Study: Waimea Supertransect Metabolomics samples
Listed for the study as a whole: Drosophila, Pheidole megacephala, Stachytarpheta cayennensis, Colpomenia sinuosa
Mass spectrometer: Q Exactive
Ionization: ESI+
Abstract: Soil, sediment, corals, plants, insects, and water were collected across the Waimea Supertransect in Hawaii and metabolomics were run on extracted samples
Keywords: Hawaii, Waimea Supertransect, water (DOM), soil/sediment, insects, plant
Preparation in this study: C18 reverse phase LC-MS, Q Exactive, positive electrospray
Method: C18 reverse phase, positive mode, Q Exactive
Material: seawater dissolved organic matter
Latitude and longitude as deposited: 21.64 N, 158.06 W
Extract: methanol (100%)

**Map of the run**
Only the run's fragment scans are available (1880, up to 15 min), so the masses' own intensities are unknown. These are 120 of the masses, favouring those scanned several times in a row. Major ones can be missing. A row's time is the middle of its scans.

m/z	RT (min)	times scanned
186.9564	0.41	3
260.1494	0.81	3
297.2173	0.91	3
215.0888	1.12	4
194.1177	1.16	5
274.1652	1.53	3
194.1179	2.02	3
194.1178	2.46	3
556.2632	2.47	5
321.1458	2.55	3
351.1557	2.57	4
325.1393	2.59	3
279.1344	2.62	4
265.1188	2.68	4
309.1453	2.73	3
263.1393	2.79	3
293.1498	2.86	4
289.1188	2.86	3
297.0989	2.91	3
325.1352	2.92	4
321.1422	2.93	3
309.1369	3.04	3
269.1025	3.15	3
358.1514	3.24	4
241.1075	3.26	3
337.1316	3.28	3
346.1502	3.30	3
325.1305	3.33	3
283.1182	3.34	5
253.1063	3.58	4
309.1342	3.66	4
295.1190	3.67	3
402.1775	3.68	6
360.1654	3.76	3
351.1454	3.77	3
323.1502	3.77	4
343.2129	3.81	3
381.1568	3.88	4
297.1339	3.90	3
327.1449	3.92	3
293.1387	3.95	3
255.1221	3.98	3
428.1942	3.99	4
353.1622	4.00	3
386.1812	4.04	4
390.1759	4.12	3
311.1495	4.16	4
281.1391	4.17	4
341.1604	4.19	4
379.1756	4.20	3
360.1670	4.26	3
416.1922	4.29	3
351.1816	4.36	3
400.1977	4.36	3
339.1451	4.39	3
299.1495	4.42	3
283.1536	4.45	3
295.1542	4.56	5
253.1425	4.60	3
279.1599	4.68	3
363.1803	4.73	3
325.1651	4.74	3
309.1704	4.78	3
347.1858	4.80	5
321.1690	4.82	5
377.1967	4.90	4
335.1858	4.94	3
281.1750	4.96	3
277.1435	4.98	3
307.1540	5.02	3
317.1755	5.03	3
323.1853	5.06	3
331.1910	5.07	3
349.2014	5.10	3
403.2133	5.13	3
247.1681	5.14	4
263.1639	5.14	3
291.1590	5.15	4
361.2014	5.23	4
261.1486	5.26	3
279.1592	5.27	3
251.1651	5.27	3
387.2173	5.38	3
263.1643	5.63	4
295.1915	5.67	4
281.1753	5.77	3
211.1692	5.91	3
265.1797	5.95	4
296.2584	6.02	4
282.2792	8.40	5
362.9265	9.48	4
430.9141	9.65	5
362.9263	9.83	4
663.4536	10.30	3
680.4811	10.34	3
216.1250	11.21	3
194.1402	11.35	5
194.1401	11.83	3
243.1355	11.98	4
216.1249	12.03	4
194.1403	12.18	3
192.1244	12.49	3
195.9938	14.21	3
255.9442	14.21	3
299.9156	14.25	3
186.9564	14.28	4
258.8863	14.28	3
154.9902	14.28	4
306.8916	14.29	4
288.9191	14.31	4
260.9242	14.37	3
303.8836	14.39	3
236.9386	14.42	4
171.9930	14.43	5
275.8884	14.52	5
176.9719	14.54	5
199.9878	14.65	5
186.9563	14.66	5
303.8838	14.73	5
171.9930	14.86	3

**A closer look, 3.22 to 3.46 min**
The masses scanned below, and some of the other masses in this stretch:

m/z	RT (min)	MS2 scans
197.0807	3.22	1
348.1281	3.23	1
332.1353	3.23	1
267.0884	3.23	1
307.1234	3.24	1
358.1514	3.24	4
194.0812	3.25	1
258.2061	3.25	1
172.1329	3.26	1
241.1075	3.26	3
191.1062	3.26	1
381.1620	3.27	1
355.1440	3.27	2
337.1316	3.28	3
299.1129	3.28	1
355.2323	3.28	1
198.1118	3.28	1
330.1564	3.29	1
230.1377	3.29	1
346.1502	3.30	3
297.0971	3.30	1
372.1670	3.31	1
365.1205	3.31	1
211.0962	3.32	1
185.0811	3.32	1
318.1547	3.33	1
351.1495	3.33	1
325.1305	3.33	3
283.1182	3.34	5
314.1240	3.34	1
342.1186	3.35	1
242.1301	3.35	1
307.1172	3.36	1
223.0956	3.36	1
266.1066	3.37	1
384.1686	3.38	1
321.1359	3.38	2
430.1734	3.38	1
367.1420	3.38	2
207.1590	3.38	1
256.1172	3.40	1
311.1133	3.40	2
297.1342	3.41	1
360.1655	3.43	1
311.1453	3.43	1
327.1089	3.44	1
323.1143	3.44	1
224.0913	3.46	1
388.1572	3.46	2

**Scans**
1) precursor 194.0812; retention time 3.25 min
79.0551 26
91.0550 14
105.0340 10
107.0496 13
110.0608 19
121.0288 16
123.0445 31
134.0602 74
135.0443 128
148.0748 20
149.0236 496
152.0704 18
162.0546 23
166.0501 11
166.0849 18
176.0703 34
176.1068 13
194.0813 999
Likely formula C10H11NO3 ([M+H]+, ion C10H12NO3+). (p = 0.95). Likely class: Benzene and substituted derivatives.
Annotated peaks:
  79.0551: C6H7+
  123.0445: C7H7O2+ (loss of C3H5NO)
  134.0602: C8H8NO+ (loss of C2H4O2)
  135.0443: C8H7O2+ (loss of C2H5NO)
  149.0236: C8H5O3+ (loss of C2H7N)
  176.0703: C10H10NO2+ (loss of H2O)
  194.0813: C10H12NO3+ precursor

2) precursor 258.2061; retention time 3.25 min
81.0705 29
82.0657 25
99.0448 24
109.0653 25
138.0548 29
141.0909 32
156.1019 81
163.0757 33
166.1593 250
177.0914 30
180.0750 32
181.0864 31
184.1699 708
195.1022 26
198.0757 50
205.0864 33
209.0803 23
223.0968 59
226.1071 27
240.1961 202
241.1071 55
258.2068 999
Likely formula C14H27NO3 ([M+H]+, ion C14H28NO3+). (p = 0.84).
Annotated peaks:
  81.0705: C6H9+
  141.0909: C8H13O2+
  156.1019: C8H14NO2+
  166.1593: C11H20N+ (loss of C3H8O3)
  184.1699: C11H22NO+ (loss of C3H6O2)
  240.1961: C14H26NO2+ (loss of H2O)
  258.2068: C14H28NO3+ precursor

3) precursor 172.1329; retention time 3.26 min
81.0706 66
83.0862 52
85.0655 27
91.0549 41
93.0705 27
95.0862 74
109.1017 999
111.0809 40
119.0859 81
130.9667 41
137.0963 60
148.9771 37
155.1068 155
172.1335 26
Likely formula C9H14O2 ([M+NH4]+, ion C9H18NO2+). (p = 0.83).
Annotated peaks:
  81.0706: C6H9+ (loss of C3H9NO2)
  83.0862: C6H11+ (loss of C3H7NO2)
  91.0549: C7H7+
  95.0862: C7H11+ (loss of C2H7NO2)
  109.1017: C8H13+ (loss of CH5NO2)
  119.0859: C9H11+ (loss of 2 H2O + NH3)
  137.0963: C9H13O+ (loss of H2O + NH3)
  155.1068: C9H15O2+ (loss of NH3)
  172.1335: C9H18NO2+ precursor

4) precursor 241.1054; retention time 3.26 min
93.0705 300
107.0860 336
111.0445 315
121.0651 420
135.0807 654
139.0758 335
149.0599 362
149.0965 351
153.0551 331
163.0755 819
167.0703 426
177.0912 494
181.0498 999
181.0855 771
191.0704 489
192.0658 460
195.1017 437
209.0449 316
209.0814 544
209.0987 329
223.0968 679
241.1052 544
Precursor loses H2O to 223.0968, CH2O2 to 195.1017, C2H4O2 to 181.0855, CH2O2 + H2O to 177.0912. No confident formula. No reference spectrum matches.

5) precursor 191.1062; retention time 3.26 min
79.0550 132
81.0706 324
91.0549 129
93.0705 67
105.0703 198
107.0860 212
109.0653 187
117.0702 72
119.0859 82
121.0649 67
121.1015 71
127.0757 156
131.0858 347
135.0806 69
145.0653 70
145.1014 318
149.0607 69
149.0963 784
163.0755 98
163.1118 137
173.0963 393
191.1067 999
The ion is C12H15O2+. (p = 1.00).
Annotated peaks:
  79.0550: C6H7+
  81.0706: C6H9+
  91.0549: C7H7+
  93.0705: C7H9+ (loss of C5H6O2)
  105.0703: C8H9+ (loss of C4H6O2)
  107.0860: C8H11+ (loss of C4H4O2)
  109.0653: C7H9O+ (loss of C5H6O)
  117.0702: C9H9+ (loss of C3H6O2)
  119.0859: C9H11+ (loss of C3H4O2)
  121.0649: C8H9O+ (loss of C4H6O)
  121.1015: C9H13+ (loss of C3H2O2)
  127.0757: C7H11O2+ (loss of C5H4)
  131.0858: C10H11+ (loss of C2H4O2)
  135.0806: C9H11O+ (loss of C3H4O)
  145.0653: C10H9O+ (loss of C2H6O)
  145.1014: C11H13+ (loss of CH2O2)
  149.0607: C9H9O2+ (loss of C3H6)
  149.0963: C10H13O+ (loss of C2H2O)
  163.0755: C10H11O2+ (loss of C2H4)
  163.1118: C11H15O+ (loss of CO)
  173.0963: C12H13O+ (loss of H2O)
  191.1067: C12H15O2+ precursor

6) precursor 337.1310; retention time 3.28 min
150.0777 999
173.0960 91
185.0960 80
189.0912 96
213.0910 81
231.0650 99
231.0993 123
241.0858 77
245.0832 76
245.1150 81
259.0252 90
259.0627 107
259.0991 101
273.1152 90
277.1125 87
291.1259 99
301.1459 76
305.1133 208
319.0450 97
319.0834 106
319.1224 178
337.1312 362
Tentative composition C17H21O7+. Some main peaks are unassigned, so the spectrum may be mixed.

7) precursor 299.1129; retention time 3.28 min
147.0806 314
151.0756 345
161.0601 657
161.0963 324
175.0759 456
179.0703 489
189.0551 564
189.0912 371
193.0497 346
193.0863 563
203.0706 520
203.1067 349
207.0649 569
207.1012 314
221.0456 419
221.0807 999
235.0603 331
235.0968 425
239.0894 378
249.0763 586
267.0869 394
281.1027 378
Likely formula C14H18O7 ([M+H]+, ion C14H19O7+). (p = 0.89).
Annotated peaks:
  147.0806: C10H11O+
  151.0756: C9H11O2+
  161.0601: C10H9O2+
  161.0963: C11H13O+
  175.0759: C11H11O2+
  179.0703: C10H11O3+
  189.0551: C11H9O3+
  189.0912: C12H13O2+
  193.0497: C10H9O4+
  193.0863: C11H13O3+
  203.0706: C12H11O3+
  203.1067: C13H15O2+ (loss of CH4O5)
  207.0649: C11H11O4+ (loss of C3H8O3)
  207.1012: C12H15O3+ (loss of C2H4O4)
  221.0456: C11H9O5+
  221.0807: C12H13O4+ (loss of C2H6O3)
  235.0603: C12H11O5+
  235.0968: C13H15O4+ (loss of CH2O2 + H2O)
  249.0763: C13H13O5+
  267.0869: C13H15O6+ (loss of CH4O)
  281.1027: C14H17O6+ (loss of H2O)

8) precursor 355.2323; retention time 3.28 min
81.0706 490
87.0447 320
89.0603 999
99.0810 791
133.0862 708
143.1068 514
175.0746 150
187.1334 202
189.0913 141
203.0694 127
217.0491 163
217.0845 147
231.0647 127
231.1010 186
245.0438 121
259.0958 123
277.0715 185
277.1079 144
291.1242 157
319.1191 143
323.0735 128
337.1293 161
Likely formula C16H34O8 ([M+H]+, ion C16H35O8+). (p = 0.88).
Annotated peaks:
  81.0706: C6H9+
  87.0447: C4H7O2+
  89.0603: C4H9O2+
  99.0810: C6H11O+
  133.0862: C6H13O3+
  143.1068: C8H15O2+
  187.1334: C10H19O3+
  189.0913: C12H13O2+

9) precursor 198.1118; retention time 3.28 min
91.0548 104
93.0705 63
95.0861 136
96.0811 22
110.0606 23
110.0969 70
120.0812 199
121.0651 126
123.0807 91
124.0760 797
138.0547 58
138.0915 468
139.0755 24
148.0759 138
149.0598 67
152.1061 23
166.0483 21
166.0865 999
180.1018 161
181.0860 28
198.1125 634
The ion is C10H16NO3+. (p = 1.00).
Annotated peaks:
  91.0548: C7H7+
  93.0705: C7H9+
  95.0861: C7H11+
  110.0969: C7H12N+ (loss of C3H4O3)
  120.0812: C8H10N+ (loss of C2H6O3)
  121.0651: C8H9O+ (loss of C2H7NO2)
  123.0807: C8H11O+ (loss of C2H5NO2)
  124.0760: C7H10NO+ (loss of C3H6O2)
  138.0547: C7H8NO2+ (loss of C3H8O)
  138.0915: C8H12NO+ (loss of C2H4O2)
  148.0759: C9H10NO+
  149.0598: C9H9O2+
  166.0865: C9H12NO2+ (loss of CH4O)
  180.1018: C10H14NO2+ (loss of H2O)
  198.1125: C10H16NO3+ precursor

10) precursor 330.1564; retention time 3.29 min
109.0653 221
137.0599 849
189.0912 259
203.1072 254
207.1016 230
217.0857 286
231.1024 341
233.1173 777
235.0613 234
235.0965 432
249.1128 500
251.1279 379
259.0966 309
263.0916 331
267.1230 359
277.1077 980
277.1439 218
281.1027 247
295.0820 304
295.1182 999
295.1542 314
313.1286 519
Likely formula C15H20O7 ([M+NH4]+, ion C15H24NO7+). (p = 0.99).
Annotated peaks:
  109.0653: C7H9O+
  137.0599: C8H9O2+
  189.0912: C12H13O2+
  203.1072: C13H15O2+
  207.1016: C12H15O3+
  217.0857: C13H13O3+
  231.1024: C14H15O3+
  233.1173: C14H17O3+
  235.0613: C12H11O5+
  235.0965: C13H15O4+
  249.1128: C14H17O4+
  251.1279: C14H19O4+ (loss of CH5NO3)
  259.0966: C15H15O4+
  263.0916: C14H15O5+
  267.1230: C14H19O5+ (loss of CH5NO2)
  277.1077: C15H17O5+ (loss of 2 H2O + NH3)
  281.1027: C14H17O6+
  295.1182: C15H19O6+ (loss of H2O + NH3)
  313.1286: C15H21O7+ (loss of NH3)

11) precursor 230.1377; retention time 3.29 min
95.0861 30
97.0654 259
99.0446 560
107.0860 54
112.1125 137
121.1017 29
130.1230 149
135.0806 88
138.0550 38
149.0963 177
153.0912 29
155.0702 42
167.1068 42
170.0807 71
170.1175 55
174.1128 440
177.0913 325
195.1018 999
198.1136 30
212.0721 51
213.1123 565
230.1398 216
The ion is C11H20NO4+. (p = 1.00).
Annotated peaks:
  97.0654: C6H9O+
  99.0446: C5H7O2+
  107.0860: C8H11+
  135.0806: C9H11O+
  149.0963: C10H13O+
  155.0702: C8H11O3+ (loss of C3H9NO)
  167.1068: C10H15O2+ (loss of CH5NO2)
  170.1175: C9H16NO2+ (loss of C2H4O2)
  174.1128: C8H16NO3+ (loss of C3H4O)
  177.0913: C11H13O2+ (loss of 2 H2O + NH3)
  195.1018: C11H15O3+ (loss of H2O + NH3)
  213.1123: C11H17O4+ (loss of NH3)
  230.1398: C11H20NO4+ precursor

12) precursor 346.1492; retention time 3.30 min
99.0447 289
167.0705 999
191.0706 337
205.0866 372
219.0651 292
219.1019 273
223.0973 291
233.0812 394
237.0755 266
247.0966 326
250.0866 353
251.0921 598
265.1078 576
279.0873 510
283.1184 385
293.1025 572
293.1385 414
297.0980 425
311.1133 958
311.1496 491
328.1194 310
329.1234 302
Likely formula C15H20O8 ([M+NH4]+, ion C15H24NO8+). (p = 0.96).
Annotated peaks:
  99.0447: C5H7O2+
  167.0705: C9H11O3+
  205.0866: C12H13O3+
  219.0651: C12H11O4+
  219.1019: C13H15O3+
  223.0973: C12H15O4+
  233.0812: C13H13O4+
  237.0755: C12H13O5+
  247.0966: C14H15O4+
  251.0921: C13H15O5+
  265.1078: C14H17O5+
  279.0873: C14H15O6+
  283.1184: C14H19O6+ (loss of CH5NO2)
  293.1025: C15H17O6+ (loss of 2 H2O + NH3)
  297.0980: C14H17O7+
  311.1133: C15H19O7+ (loss of H2O + NH3)
  329.1234: C15H21O8+ (loss of NH3)

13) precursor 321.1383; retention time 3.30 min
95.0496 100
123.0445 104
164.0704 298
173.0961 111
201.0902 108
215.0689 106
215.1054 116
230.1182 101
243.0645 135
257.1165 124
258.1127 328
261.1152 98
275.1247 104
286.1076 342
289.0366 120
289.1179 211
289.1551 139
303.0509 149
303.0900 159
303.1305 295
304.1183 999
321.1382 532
Reads as metal adduct ion. (p = 0.56)

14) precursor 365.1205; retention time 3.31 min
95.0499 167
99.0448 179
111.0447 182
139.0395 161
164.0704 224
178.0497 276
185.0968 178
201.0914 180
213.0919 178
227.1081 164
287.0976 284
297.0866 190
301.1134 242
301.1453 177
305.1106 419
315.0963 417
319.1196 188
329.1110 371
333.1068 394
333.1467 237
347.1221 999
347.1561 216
Small ions: 111.0447 C6H7O2+, 99.0448 C5H7O2+, 95.0499 C6H7O+. No confident formula. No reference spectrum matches.

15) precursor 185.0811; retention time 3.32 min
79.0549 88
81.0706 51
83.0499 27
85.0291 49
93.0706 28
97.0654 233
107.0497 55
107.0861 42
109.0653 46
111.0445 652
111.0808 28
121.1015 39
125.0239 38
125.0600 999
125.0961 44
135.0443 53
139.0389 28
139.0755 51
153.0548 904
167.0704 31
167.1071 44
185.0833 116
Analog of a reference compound (COCC(=O)c1c(O)cc(O)cc1O); mass difference -13.9793, +H2 -O. 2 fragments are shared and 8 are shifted. Formula C9H12O4, [M+H]+. Treat the relationship as a lead only.
Annotated peaks:
  79.0549: C6H7+
  83.0499: C5H7O+
  93.0706: C7H9+ (loss of C2H4O4)
  97.0654: C6H9O+ (loss of C3H4O3)
  107.0497: C7H7O+ (loss of C2H6O3)
  109.0653: C7H9O+ (loss of C2H4O3)
  111.0445: C6H7O2+ (loss of C3H6O2)
  111.0808: C7H11O+ (loss of C2H2O3)
  125.0600: C7H9O2+ (loss of C2H4O2)
  135.0443: C8H7O2+
  139.0389: C7H7O3+ (loss of C2H6O)
  139.0755: C8H11O2+ (loss of CH2O2)
  153.0548: C8H9O3+ (loss of CH4O)
  167.0704: C9H11O3+ (loss of H2O)
  185.0833: C9H13O4+ precursor

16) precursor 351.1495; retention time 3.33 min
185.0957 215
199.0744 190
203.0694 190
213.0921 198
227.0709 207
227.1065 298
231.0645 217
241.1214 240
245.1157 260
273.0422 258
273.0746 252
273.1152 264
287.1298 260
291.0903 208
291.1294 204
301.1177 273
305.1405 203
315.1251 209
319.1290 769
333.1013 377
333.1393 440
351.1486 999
Precursor loses H2O to 333.1393, C2H4O2 to 291.1294. No confident formula. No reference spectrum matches.

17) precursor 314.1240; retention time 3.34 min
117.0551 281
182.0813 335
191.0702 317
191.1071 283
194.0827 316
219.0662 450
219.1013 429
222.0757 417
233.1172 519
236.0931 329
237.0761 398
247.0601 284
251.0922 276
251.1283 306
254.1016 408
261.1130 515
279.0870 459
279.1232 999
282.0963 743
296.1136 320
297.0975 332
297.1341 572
Precursor loses NH3 to 297.0975, H2O to 296.1136, H2O + NH3 to 279.0870, C5H8O4 to 182.0813. Small ions: 117.0551 C5H9O3+. No confident formula. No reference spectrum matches.

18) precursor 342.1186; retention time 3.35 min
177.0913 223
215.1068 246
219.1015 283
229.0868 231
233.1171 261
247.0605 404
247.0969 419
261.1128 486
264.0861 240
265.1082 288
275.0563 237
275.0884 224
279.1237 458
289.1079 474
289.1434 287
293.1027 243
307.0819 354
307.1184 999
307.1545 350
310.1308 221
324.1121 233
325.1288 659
Precursor loses H2O + NH3 to 307.0819. No confident formula. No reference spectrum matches.

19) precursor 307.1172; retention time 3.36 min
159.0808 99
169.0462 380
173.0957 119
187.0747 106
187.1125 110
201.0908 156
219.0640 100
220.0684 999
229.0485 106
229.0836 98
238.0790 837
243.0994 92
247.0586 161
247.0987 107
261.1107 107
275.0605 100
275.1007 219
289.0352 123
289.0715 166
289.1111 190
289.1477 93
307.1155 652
No confident formula. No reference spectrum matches.

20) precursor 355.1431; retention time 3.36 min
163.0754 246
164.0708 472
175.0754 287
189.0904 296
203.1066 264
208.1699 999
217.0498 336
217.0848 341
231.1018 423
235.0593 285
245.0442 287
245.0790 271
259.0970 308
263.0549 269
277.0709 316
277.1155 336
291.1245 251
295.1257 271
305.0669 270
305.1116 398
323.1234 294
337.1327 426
Reads as metal adduct ion. (p = 0.52)

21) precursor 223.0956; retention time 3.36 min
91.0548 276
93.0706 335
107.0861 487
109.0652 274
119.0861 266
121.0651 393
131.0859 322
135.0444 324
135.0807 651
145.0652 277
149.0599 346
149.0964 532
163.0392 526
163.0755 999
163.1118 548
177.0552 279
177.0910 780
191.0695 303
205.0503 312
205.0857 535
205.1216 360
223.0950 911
The ion is C10H16NaO4+. (p = 0.90).
Annotated peaks:
  91.0548: C7H7+
  93.0706: C7H9+
  107.0861: C8H11+
  109.0652: C7H9O+
  119.0861: C9H11+
  121.0651: C8H9O+
  131.0859: C10H11+
  135.0444: C8H7O2+
  135.0807: C9H11O+
  145.0652: C10H9O+
  149.0599: C9H9O2+
  149.0964: C10H13O+
  163.0755: C10H11O2+
  191.0695: C9H12NaO3+ (loss of CH4O)
  223.0950: C10H16NaO4+ precursor

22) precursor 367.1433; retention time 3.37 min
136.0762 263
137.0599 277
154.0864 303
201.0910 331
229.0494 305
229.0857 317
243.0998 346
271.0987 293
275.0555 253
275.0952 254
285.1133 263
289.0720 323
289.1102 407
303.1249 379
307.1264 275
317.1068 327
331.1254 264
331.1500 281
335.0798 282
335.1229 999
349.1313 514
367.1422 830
No confident formula. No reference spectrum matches.

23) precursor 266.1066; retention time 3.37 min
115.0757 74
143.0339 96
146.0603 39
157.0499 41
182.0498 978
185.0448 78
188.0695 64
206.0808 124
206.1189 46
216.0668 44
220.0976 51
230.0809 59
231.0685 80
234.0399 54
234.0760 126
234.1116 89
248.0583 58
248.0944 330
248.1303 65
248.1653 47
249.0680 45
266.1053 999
Reads as calcium adduct ion (CaC12H20NO3+). (p = 0.50)

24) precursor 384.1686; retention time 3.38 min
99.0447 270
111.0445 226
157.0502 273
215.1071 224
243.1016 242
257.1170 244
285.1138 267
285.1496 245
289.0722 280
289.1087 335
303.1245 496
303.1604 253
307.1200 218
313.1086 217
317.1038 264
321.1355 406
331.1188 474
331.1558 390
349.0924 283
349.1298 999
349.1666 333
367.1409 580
Small ions: 99.0447 C5H7O2+. No confident formula. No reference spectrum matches.

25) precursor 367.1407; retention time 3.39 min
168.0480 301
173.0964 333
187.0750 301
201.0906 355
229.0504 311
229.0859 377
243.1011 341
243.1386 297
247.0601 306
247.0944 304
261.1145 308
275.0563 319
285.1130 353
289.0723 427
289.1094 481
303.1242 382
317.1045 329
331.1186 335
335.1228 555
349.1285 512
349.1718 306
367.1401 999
Reads as calcium adduct ion (CaC15H28O6Na+). (p = 0.52)

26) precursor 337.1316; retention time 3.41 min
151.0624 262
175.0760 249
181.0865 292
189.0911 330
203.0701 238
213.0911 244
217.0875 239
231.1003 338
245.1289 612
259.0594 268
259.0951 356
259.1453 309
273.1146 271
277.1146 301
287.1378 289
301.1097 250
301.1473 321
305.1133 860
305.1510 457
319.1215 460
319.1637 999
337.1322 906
Precursor loses H2O to 319.1215. No confident formula. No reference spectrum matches.

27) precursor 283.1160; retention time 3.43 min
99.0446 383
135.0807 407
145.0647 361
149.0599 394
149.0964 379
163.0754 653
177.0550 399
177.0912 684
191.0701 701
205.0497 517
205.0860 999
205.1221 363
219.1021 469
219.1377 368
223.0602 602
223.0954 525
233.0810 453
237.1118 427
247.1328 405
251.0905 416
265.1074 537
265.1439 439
Precursor loses H2O to 265.1074, CH2O2 to 237.1118, C2H4O2 to 223.0954, CH2O2 + H2O to 219.1021. Candidate ion formulas, none certain: C14H19O6+, score 0.68. The first would be C14H18O6 as [M+H]+. Under C14H19O6+: fragments: 265.1074 C14H17O5+, 237.1118 C13H17O4+, 233.0810 C13H13O4+, 223.0602 C11H11O5+, 219.1021 C13H15O3+, 205.1221 C13H17O2+, 205.0860 C12H13O3+, 205.0497 C11H9O4+, 191.0701 C11H11O3+, 177.0912 C11H13O2+, 177.0550 C10H9O3+, 163.0754 C10H11O2+, 149.0964 C10H13O+, 149.0599 C9H9O2+, 145.0647 C10H9O+, 135.0807 C9H11O+, 99.0446 C5H7O2+. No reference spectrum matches.

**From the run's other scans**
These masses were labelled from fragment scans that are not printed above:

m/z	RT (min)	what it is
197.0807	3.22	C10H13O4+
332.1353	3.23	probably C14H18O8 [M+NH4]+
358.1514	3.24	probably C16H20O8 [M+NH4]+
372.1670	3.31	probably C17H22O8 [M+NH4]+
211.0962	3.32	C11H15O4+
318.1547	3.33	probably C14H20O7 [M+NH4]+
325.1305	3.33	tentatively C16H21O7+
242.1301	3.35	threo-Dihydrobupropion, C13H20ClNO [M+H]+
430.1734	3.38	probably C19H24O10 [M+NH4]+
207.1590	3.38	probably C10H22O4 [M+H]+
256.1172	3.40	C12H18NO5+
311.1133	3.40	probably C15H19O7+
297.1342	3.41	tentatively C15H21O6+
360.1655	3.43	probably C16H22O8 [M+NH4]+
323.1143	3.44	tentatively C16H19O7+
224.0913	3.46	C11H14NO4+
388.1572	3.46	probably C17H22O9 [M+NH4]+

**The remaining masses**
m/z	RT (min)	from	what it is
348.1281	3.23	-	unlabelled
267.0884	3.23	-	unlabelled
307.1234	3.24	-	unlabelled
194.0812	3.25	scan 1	probably C10H11NO3 [M+H]+
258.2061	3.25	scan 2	probably C14H27NO3 [M+H]+
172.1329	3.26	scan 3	probably C9H14O2 [M+NH4]+
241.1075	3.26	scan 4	unlabelled
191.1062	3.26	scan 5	C12H15O2+
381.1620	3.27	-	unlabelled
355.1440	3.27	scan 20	probably a metal adduct ion
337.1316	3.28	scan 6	tentatively C17H21O7+ (the spectrum may be mixed)
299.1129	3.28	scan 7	probably C14H18O7 [M+H]+
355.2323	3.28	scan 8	probably C16H34O8 [M+H]+
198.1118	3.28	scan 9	C10H16NO3+
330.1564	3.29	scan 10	probably C15H20O7 [M+NH4]+
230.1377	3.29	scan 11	C11H20NO4+
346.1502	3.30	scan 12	probably C15H20O8 [M+NH4]+
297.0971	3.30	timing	probably [M+H-H2O]+ of the molecule that gives 332.1353 (C14H18O8)
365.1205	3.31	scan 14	unlabelled
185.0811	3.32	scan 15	probably C9H12O4 [M+H]+
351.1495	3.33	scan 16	unlabelled
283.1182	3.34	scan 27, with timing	probably [M+H-H2O]+ of the molecule that gives 318.1547 (C14H20O7)
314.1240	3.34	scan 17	unlabelled
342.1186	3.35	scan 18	unlabelled
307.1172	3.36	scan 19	unlabelled
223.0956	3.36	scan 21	C10H16NaO4+
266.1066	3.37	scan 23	probably a calcium adduct ion
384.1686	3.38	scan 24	unlabelled
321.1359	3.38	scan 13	probably a metal adduct ion
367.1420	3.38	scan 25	probably a calcium adduct ion
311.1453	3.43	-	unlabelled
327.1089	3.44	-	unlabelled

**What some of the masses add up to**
- At 3.23 min, 2 masses probably come from one molecule, C14H18O8: 332.1353 [M+NH4]+ and 297.0971 [M+H-H2O]+.
- At 3.33 min, 2 masses probably come from one molecule, C14H20O7: 318.1547 [M+NH4]+ and 283.1182 [M+H-H2O]+.